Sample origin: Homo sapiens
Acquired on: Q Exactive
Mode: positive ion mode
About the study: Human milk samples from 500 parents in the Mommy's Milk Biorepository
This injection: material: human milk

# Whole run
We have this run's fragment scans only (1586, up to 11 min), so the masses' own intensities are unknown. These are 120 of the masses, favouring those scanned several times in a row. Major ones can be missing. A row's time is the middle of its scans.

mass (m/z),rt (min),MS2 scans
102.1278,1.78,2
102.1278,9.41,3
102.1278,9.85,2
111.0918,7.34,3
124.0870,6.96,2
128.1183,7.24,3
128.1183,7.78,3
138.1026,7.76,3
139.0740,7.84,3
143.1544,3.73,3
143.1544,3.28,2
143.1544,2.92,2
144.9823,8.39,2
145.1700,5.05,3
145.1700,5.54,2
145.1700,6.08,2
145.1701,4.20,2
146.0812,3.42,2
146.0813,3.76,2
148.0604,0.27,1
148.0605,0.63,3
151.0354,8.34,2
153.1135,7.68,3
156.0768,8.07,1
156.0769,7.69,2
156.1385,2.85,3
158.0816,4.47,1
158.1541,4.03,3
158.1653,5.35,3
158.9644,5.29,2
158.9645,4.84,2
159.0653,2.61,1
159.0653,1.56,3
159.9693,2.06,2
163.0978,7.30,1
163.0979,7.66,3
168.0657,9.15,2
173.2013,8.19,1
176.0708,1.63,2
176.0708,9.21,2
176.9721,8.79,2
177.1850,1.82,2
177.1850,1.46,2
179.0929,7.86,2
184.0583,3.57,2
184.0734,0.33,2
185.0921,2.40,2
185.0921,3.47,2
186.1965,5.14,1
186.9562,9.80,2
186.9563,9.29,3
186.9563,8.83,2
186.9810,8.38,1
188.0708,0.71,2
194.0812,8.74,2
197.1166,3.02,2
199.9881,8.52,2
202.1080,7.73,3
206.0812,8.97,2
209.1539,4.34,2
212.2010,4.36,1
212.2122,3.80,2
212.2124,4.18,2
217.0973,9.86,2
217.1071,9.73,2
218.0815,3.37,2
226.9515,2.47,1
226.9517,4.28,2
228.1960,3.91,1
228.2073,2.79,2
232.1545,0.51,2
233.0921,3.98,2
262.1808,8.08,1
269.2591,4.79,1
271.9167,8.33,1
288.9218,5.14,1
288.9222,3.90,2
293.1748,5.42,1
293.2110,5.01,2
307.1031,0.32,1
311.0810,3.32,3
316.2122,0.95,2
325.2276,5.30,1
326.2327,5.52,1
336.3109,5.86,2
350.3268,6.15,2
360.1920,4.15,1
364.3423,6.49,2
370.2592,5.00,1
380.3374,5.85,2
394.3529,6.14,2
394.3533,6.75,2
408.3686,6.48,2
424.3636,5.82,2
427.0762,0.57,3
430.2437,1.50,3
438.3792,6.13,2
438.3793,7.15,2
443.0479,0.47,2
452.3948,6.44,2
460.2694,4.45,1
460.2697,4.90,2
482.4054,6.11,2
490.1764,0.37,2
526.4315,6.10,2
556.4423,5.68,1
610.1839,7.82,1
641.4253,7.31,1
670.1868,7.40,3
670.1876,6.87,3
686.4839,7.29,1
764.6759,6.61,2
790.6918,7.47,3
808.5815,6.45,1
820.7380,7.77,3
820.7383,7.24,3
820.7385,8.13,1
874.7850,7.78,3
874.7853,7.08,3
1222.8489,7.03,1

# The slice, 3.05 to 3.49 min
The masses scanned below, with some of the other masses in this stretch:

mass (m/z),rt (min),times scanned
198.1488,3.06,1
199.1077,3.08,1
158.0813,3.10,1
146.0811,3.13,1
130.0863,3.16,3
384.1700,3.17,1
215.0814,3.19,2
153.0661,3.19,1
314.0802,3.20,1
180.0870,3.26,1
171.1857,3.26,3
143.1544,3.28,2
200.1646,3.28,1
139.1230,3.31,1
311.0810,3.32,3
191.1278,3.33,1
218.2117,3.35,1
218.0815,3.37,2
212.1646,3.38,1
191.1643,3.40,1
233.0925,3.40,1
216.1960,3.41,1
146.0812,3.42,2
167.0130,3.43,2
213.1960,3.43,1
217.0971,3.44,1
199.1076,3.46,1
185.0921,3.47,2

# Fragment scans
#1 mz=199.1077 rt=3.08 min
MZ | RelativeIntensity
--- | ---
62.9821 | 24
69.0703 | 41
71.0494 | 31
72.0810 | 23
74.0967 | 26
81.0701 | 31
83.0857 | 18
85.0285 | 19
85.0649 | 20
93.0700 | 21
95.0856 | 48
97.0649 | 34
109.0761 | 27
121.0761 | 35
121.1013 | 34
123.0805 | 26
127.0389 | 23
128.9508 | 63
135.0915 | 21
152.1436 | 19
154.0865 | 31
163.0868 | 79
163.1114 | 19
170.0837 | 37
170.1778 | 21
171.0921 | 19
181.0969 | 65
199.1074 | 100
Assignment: Best ion formula, uncertain: C9H15N2O3+. Confidence 0.53.
Fragment ions: 199.1074: C9H15N2O3+ (precursor); 181.0969: C9H13N2O2+ loss of H2O; 163.0868: C9H11N2O+ loss of 2 H2O; 154.0865: C8H12NO2+ loss of CH3NO; 135.0915: C8H11N2+ loss of CH2O2 + H2O; 127.0389: C6H7O3+ loss of C3H8N2; 123.0805: C8H11O+ loss of CH4N2O2; 121.0761: C7H9N2+ loss of C2H6O3; 109.0761: C6H9N2+ loss of C3H6O3; 97.0649: C6H9O+ loss of C3H6N2O2; 95.0856: C7H11+ loss of C2H4N2O3; 93.0700: C7H9+ loss of C2H6N2O3; 85.0649: C5H9O+ loss of C4H6N2O2; 85.0285: C4H5O2+ loss of C5H10N2O; 83.0857: C6H11+ loss of C3H4N2O3; 81.0701: C6H9+ loss of C3H6N2O3; 74.0967: C4H12N+ loss of C5H3NO3; 72.0810: C4H10N+ loss of C5H5NO3; 71.0494: C4H7O+ loss of C5H8N2O2; 69.0703: C5H9+ loss of C4H6N2O3
Structure candidates for C9H14N2O3 [M+H]+, most likely first: 2-Methyl-3-(2',3',4'-trihydroxybutyl)pyrazine, Cc1nccnc1CC(O)C(O)CO (0.16); Metharbital, CCC1(CC)C(=O)NC(=O)N(C)C1=O (0.06); none of these (0.78)

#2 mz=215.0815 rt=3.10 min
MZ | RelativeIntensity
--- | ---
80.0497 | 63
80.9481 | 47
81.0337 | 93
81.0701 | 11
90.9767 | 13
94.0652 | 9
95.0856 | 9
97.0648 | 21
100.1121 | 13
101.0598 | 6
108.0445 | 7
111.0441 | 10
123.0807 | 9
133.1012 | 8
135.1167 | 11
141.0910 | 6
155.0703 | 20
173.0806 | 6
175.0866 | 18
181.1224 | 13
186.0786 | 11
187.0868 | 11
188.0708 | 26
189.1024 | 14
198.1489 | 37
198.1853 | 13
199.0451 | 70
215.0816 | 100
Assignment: Ion formula C12H11N2O2+; adduct and structure open. This scan alone may not settle the call.

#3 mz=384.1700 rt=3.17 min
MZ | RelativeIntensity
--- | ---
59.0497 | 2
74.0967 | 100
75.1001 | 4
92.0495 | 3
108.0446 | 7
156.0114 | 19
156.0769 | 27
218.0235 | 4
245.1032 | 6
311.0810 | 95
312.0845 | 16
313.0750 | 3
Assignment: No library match. Tentative formulas, best first: C16H26N5O4S+ 0.17. Small ions: 156.0769 C6H10N3O2+, 108.0446 C6H6NO+, 74.0967 C4H12N+.

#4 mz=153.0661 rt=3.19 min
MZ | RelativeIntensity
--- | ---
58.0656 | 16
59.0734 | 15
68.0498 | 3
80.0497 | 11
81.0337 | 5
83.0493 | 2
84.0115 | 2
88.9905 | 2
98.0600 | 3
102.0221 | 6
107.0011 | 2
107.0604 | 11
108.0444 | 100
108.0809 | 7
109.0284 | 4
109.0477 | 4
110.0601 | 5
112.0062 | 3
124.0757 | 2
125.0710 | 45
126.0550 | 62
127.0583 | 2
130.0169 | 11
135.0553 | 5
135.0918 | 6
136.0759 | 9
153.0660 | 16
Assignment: Likely formula C7H8N2O2 ([M+H]+, ion C7H9N2O2+). Confidence 0.85.
Fragment ions: 153.0660: C7H9N2O2+ (precursor); 135.0553: C7H7N2O+ loss of H2O; 126.0550: C6H8NO2+ loss of HCN; 125.0710: C6H9N2O+ loss of CO; 110.0601: C6H8NO+ loss of HNCO; 109.0284: C6H5O2+ loss of CH4N2; 108.0444: C6H6NO+ loss of CH3NO; 107.0604: C6H7N2+ loss of CH2O2; 81.0337: C5H5O+ loss of C2H4N2O; 80.0497: C5H6N+ loss of C2H3NO2

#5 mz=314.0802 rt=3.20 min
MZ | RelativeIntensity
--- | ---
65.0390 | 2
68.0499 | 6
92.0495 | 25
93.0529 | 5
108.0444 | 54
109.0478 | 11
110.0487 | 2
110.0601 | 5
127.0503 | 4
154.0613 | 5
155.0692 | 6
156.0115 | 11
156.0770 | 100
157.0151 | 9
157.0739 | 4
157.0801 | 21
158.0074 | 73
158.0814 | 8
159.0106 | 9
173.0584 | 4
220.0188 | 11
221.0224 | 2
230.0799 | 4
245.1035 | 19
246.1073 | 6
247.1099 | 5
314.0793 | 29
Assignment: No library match. No confident formula. Small ions: 156.0770 C6H10N3O2+, 108.0444 C6H6NO+, 92.0495 C6H6N+, 68.0499 C4H6N+.

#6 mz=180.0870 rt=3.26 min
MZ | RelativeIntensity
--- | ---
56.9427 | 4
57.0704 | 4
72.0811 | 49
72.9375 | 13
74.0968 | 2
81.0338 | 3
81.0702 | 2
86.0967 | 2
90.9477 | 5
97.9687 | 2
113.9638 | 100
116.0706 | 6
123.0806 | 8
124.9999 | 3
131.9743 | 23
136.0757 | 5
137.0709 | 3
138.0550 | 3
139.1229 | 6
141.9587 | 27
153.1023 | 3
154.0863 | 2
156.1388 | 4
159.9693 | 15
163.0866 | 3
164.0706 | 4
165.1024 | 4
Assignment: Best ion formula, uncertain: C6H14NO5+. Much of the strong signal is not assigned to this ion.

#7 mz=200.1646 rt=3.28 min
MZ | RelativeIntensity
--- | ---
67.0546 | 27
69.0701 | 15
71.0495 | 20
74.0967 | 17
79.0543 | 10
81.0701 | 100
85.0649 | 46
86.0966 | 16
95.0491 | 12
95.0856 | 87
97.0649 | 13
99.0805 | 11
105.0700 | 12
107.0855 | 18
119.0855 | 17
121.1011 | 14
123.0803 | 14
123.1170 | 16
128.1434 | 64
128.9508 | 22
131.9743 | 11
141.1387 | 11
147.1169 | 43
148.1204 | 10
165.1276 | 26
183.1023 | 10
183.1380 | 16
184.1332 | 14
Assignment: Ion formula C11H22NO2+; adduct and structure open. This scan alone may not settle the call. Confidence 0.95.
Fragment ions: 184.1332: C10H18NO2+ loss of CH4; 183.1380: C11H19O2+ loss of NH3; 165.1276: C11H17O+ loss of H2O + NH3; 147.1169: C11H15+ loss of 2 H2O + NH3; 123.1170: C9H15+ loss of C2H7NO2; 123.0803: C8H11O+; 121.1011: C9H13+; 119.0855: C9H11+; 107.0855: C8H11+; 105.0700: C8H9+; 99.0805: C6H11O+ loss of C5H11NO; 97.0649: C6H9O+ loss of C5H13NO; 95.0856: C7H11+ loss of C4H11NO2; 95.0491: C6H7O+; 85.0649: C5H9O+ loss of C6H13NO; 81.0701: C6H9+ loss of C5H13NO2; 79.0543: C6H7+; 71.0495: C4H7O+ loss of C7H15NO; 69.0701: C5H9+ loss of C6H13NO2; 67.0546: C5H7+ loss of C6H15NO2

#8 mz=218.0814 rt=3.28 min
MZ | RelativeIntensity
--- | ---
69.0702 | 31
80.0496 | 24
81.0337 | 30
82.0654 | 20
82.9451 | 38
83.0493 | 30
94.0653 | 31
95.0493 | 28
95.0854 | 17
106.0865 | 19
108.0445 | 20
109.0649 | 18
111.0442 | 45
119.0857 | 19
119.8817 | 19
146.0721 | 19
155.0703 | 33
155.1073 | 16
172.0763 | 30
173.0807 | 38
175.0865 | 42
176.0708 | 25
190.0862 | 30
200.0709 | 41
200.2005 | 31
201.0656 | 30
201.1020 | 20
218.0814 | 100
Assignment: Ion formula C12H12NO3+; adduct and structure open.

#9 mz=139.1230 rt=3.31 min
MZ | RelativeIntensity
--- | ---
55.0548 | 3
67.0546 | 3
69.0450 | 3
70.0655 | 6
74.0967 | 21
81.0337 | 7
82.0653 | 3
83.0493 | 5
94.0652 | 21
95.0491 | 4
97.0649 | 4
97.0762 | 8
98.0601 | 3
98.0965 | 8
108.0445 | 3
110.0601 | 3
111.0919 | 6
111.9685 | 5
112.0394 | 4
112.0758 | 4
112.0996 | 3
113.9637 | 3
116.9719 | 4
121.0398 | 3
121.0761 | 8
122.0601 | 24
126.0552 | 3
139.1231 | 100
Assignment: Best ion formula, uncertain: C8H15N2+.

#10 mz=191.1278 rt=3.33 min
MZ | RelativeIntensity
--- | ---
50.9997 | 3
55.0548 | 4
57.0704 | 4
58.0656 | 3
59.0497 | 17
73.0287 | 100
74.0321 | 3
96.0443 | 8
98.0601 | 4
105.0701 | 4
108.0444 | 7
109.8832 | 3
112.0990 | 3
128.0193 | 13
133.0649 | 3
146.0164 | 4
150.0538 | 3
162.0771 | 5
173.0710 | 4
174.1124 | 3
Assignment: Likely formula C9H18O4 ([M+H]+, ion C9H19O4+). Confidence 0.80.
Fragment ions: 73.0287: C3H5O2+ loss of C6H14O2; 59.0497: C3H7O+ loss of C6H12O3; 57.0704: C4H9+ loss of C5H10O4
Structure candidates for C9H18O4 [M+H]+, most likely first: 2-(2-butoxyethoxy)ethyl formate, CCCCOCCOCCOC=O (0.14); none of these (0.86)

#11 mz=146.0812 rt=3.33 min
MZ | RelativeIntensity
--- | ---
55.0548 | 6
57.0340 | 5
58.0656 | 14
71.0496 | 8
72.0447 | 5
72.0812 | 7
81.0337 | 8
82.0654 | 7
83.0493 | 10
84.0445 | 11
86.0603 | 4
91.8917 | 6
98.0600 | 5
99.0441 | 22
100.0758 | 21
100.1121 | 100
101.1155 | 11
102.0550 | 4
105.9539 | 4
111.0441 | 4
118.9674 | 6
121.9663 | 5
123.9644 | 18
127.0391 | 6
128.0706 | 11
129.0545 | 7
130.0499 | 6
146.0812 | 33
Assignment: Best ion formula, uncertain: C6H12NO3+.

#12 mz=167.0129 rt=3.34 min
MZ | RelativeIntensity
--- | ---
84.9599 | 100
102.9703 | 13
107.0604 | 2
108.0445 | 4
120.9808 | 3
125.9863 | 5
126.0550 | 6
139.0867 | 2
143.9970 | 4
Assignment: Reads as calcium adduct ion (CaC5H7N2O2+). Confidence 0.65.

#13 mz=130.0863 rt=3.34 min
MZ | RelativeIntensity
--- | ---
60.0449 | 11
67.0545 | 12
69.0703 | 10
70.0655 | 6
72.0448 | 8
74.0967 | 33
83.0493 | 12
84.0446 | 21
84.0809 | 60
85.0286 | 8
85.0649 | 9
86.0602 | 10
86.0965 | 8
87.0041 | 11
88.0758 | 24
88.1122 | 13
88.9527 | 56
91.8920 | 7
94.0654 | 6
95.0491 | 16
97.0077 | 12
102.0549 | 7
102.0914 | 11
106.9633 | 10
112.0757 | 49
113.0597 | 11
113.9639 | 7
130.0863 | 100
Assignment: Likely formula C6H11NO2 ([M+H]+, ion C6H12NO2+). Confidence 0.80.
Fragment ions: 130.0863: C6H12NO2+ (precursor); 113.0597: C6H9O2+ loss of NH3; 112.0757: C6H10NO+ loss of H2O; 102.0914: C5H12NO+ loss of CO; 102.0549: C4H8NO2+ loss of C2H4; 95.0491: C6H7O+ loss of H2O + NH3; 94.0654: C6H8N+ loss of 2 H2O; 88.0758: C4H10NO+ loss of C2H2O; 86.0965: C5H12N+ loss of CO2; 86.0602: C4H8NO+ loss of C2H4O; 85.0649: C5H9O+ loss of CH3NO; 85.0286: C4H5O2+ loss of C2H7N; 84.0809: C5H10N+ loss of CH2O2; 84.0446: C4H6NO+ loss of C2H6O; 83.0493: C5H7O+ loss of CH5NO; 74.0967: C4H12N+ loss of C2O2; 72.0448: C3H6NO+ loss of C3H6O; 70.0655: C4H8N+ loss of C2H4O2; 69.0703: C5H9+ loss of CH3NO2; 67.0545: C5H7+ loss of CH5NO2; 60.0449: C2H6NO+ loss of C4H6O

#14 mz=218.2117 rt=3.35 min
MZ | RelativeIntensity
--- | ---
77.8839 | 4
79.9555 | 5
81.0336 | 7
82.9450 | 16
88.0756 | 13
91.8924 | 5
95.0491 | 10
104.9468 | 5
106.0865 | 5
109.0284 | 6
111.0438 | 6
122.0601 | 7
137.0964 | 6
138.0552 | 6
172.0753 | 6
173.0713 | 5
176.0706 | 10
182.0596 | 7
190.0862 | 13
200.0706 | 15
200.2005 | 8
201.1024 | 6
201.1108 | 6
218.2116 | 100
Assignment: Ion formula C12H28NO2+; adduct and structure open.

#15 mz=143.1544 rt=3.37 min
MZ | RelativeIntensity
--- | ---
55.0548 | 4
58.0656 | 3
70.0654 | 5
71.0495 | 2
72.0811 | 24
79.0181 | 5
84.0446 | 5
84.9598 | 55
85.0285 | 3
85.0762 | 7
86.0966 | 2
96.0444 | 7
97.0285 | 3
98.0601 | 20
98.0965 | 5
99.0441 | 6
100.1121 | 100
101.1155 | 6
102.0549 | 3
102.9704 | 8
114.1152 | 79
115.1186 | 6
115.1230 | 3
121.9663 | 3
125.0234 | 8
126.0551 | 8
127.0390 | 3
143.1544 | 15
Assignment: Likely formula C8H18N2 ([M+H]+, ion C8H19N2+). Confidence 0.81.
Fragment ions: 143.1544: C8H19N2+ (precursor); 100.1121: C6H14N+ loss of C2H5N; 98.0965: C6H12N+ loss of C2H7N; 85.0762: C4H9N2+ loss of C4H10; 72.0811: C4H10N+ loss of C4H9N; 70.0654: C4H8N+ loss of C4H11N; 55.0548: C4H7+ loss of C4H12N2

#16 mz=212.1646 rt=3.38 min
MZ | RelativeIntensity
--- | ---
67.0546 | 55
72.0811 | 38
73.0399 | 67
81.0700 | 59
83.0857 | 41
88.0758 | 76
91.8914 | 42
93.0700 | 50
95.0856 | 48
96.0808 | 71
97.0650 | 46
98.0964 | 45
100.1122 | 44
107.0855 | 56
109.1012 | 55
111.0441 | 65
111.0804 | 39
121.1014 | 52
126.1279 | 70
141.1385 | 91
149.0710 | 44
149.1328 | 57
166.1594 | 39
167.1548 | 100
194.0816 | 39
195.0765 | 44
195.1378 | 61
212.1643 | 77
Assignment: Ion formula C12H22NO2+; adduct and structure open. Confidence 1.00.
Fragment ions: 212.1643: C12H22NO2+ (precursor); 195.1378: C12H19O2+ loss of NH3; 166.1594: C11H20N+ loss of CH2O2; 149.1328: C11H17+ loss of CH5NO2; 126.1279: C8H16N+ loss of C4H6O2; 121.1014: C9H13+ loss of C3H9NO2; 111.0804: C7H11O+ loss of C5H11NO; 111.0441: C6H7O2+ loss of C6H15N; 109.1012: C8H13+ loss of C4H9NO2; 107.0855: C8H11+ loss of C4H11NO2; 100.1122: C6H14N+ loss of C6H8O2; 98.0964: C6H12N+ loss of C6H10O2; 97.0650: C6H9O+ loss of C6H13NO; 96.0808: C6H10N+ loss of C6H12O2; 95.0856: C7H11+ loss of C5H11NO2; 93.0700: C7H9+ loss of C5H13NO2; 88.0758: C4H10NO+ loss of C8H12O; 83.0857: C6H11+ loss of C6H11NO2; 81.0700: C6H9+ loss of C6H13NO2; 72.0811: C4H10N+ loss of C8H12O2; 67.0546: C5H7+ loss of C7H15NO2

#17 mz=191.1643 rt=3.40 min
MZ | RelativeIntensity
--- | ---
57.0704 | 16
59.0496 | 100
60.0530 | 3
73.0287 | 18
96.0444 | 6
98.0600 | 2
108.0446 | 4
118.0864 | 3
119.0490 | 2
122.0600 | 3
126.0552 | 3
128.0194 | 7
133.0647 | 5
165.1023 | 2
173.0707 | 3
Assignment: Likely formula C10H22O3 ([M+H]+, ion C10H23O3+). Confidence 0.92. Likely class: Organooxygen compounds. This scan alone may not settle the call.
Fragment ions: 73.0287: C3H5O2+; 59.0496: C3H7O+ loss of C7H16O2; 57.0704: C4H9+ loss of C6H14O3
Structure candidates for C10H22O3 [M+H]+, most likely first: 1-(1-butoxypropan-2-yloxy)propan-2-ol, CCCCOCC(C)OCC(C)O (0.19); 3-(3-butoxypropoxy)propan-1-ol, CCCCOCCCOCCCO (in silico) (0.04); 2-(2-butoxypropoxy)propan-1-ol, CCCCOC(C)COC(C)CO (0.04); none of these (0.73)

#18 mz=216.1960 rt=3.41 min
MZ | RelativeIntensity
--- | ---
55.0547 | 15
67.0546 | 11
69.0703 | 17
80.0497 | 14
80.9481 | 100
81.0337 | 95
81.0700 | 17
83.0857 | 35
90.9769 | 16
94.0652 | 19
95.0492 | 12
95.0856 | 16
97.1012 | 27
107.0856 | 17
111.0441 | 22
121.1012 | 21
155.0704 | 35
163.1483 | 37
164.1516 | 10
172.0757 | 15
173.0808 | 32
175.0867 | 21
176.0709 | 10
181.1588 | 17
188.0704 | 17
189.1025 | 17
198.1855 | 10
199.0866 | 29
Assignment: Likely formula C12H22O2 ([M+NH4]+, ion C12H26NO2+). Confidence 0.79.
Fragment ions: 198.1855: C12H24NO+ loss of H2O; 181.1588: C12H21O+ loss of H2O + NH3; 163.1483: C12H19+ loss of 2 H2O + NH3; 121.1012: C9H13+; 107.0856: C8H11+; 97.1012: C7H13+ loss of C5H13NO2; 95.0856: C7H11+; 95.0492: C6H7O+; 83.0857: C6H11+ loss of C6H15NO2; 81.0700: C6H9+; 81.0337: C5H5O+; 69.0703: C5H9+ loss of C7H17NO2; 67.0546: C5H7+; 55.0547: C4H7+ loss of C8H19NO2

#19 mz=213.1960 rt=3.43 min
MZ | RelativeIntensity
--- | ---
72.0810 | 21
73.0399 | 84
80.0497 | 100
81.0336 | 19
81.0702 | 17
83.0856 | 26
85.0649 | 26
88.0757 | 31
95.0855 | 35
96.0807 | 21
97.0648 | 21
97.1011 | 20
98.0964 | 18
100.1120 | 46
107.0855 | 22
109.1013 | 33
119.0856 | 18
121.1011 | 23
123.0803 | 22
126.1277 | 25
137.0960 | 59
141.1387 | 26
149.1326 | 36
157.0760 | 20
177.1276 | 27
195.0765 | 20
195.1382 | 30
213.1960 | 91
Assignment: Likely formula C12H24N2O ([M+H]+, ion C12H25N2O+). This scan alone may not settle the call. Confidence 0.79.
Fragment ions: 213.1960: C12H25N2O+ (precursor); 149.1326: C11H17+; 141.1387: C8H17N2+ loss of C4H8O; 126.1277: C8H16N+ loss of C4H9NO; 121.1011: C9H13+; 109.1013: C8H13+ loss of C4H12N2O; 107.0855: C8H11+; 100.1120: C6H14N+ loss of C6H11NO; 98.0964: C6H12N+ loss of C6H13NO; 97.1011: C7H13+ loss of C5H12N2O; 97.0648: C6H9O+ loss of C6H16N2; 96.0807: C6H10N+ loss of C6H15NO; 95.0855: C7H11+ loss of C5H14N2O; 88.0757: C4H10NO+ loss of C8H15N; 85.0649: C5H9O+ loss of C7H16N2; 83.0856: C6H11+ loss of C6H14N2O; 81.0702: C6H9+ loss of C6H16N2O; 81.0336: C5H5O+; 80.0497: C5H6N+; 73.0399: C2H5N2O+ loss of C10H20; 72.0810: C4H10N+ loss of C8H15NO

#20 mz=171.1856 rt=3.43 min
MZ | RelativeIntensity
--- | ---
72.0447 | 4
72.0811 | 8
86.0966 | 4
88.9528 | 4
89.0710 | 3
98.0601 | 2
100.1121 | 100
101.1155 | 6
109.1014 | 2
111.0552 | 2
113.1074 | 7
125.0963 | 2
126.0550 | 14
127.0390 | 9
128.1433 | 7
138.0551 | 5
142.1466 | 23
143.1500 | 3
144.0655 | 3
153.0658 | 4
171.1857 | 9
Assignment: Likely formula C10H22N2 ([M+H]+, ion C10H23N2+). Confidence 0.89.
Fragment ions: 171.1857: C10H23N2+ (precursor); 128.1433: C8H18N+ loss of C2H5N; 113.1074: C6H13N2+ loss of C4H10; 100.1121: C6H14N+ loss of C4H9N; 72.0811: C4H10N+ loss of C6H13N

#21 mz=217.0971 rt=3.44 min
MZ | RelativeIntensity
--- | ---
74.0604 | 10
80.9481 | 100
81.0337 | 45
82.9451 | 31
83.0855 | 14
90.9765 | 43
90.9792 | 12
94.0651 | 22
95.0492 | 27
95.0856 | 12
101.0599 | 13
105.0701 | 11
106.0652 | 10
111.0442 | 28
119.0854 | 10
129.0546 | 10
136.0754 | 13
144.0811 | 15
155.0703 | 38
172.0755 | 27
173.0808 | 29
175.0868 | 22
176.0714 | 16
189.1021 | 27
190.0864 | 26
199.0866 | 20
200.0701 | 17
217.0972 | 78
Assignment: Ion formula C12H13N2O2+; adduct and structure open. Confidence 0.99.
Fragment ions: 217.0972: C12H13N2O2+ (precursor); 200.0701: C12H10NO2+ loss of NH3; 199.0866: C12H11N2O+ loss of H2O; 190.0864: C11H12NO2+ loss of HCN; 189.1021: C11H13N2O+ loss of CO; 176.0714: C10H10NO2+ loss of C2H3N; 175.0868: C10H11N2O+ loss of C2H2O; 172.0755: C11H10NO+ loss of CH3NO; 144.0811: C10H10N+ loss of C2H3NO2; 136.0754: C8H10NO+ loss of C4H3NO; 119.0854: C9H11+ loss of C3H2N2O2; 111.0442: C6H7O2+ loss of C6H6N2; 106.0652: C7H8N+ loss of C5H5NO2; 105.0701: C8H9+ loss of C4H4N2O2; 101.0599: C5H9O2+ loss of C7H4N2; 95.0492: C6H7O+ loss of C6H6N2O; 94.0651: C6H8N+ loss of C6H5NO2; 81.0337: C5H5O+ loss of C7H8N2O; 74.0604: C3H8NO+ loss of C9H5NO

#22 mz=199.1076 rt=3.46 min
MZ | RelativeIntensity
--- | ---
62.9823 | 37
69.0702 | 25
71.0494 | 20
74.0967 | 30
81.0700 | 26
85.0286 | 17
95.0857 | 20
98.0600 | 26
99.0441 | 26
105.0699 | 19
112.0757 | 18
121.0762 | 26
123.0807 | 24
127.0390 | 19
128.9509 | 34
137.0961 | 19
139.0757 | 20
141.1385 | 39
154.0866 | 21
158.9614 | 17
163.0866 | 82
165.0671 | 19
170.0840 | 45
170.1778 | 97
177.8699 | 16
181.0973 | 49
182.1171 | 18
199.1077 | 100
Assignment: Best ion formula, uncertain: C9H15N2O3+. Confidence 0.68.
Fragment ions: 199.1077: C9H15N2O3+ (precursor); 181.0973: C9H13N2O2+ loss of H2O; 163.0866: C9H11N2O+ loss of 2 H2O; 154.0866: C8H12NO2+ loss of CH3NO; 139.0757: C8H11O2+ loss of CH4N2O; 127.0390: C6H7O3+ loss of C3H8N2; 123.0807: C8H11O+ loss of CH4N2O2; 121.0762: C7H9N2+ loss of C2H6O3; 112.0757: C6H10NO+ loss of C3H5NO2; 105.0699: C8H9+ loss of CH6N2O3; 99.0441: C5H7O2+ loss of C4H8N2O; 98.0600: C5H8NO+ loss of C4H7NO2; 95.0857: C7H11+ loss of C2H4N2O3; 85.0286: C4H5O2+ loss of C5H10N2O; 81.0700: C6H9+ loss of C3H6N2O3; 74.0967: C4H12N+ loss of C5H3NO3; 71.0494: C4H7O+ loss of C5H8N2O2; 69.0702: C5H9+ loss of C4H6N2O3
Structure candidates for C9H14N2O3 [M+H]+, most likely first: Metharbital, CCC1(CC)C(=O)NC(=O)N(C)C1=O (0.33); none of these (0.67)

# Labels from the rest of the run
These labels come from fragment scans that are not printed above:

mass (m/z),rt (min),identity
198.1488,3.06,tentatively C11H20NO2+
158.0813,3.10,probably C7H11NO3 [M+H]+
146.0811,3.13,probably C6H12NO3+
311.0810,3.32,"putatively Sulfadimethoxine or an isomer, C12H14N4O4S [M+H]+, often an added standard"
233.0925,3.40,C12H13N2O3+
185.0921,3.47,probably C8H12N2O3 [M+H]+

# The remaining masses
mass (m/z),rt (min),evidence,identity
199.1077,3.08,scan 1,tentatively C9H15N2O3+
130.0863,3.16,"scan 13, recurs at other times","probably C6H11NO2 [M+H]+ (perhaps background, or a peak's tail)"
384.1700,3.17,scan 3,unassigned
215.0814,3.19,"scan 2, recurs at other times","probably C12H11N2O2+ (perhaps background, or a peak's tail)"
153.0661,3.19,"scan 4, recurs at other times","probably C7H8N2O2 [M+H]+ (perhaps background, or a peak's tail)"
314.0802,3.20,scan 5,unassigned
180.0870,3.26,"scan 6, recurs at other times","tentatively C6H14NO5+ (the spectrum may be mixed) (perhaps background, or a peak's tail)"
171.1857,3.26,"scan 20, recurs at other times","probably C10H22N2 [M+H]+ (perhaps background, or a peak's tail)"
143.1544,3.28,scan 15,probably C8H18N2 [M+H]+
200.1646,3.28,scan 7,probably C11H22NO2+
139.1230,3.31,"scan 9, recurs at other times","tentatively C8H15N2+ (perhaps background, or a peak's tail)"
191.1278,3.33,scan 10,probably C9H18O4 [M+H]+
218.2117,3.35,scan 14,probably C12H28NO2+
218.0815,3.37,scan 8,probably C12H12NO3+
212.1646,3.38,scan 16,C12H22NO2+
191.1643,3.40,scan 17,probably C10H22O3 [M+H]+
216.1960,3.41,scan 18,probably C12H22O2 [M+NH4]+
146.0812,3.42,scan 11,tentatively C6H12NO3+
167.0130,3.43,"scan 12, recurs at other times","probably a calcium adduct ion (perhaps background, or a peak's tail)"
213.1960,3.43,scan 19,probably C12H24N2O [M+H]+
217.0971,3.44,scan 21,C12H13N2O2+
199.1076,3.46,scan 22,tentatively C9H15N2O3+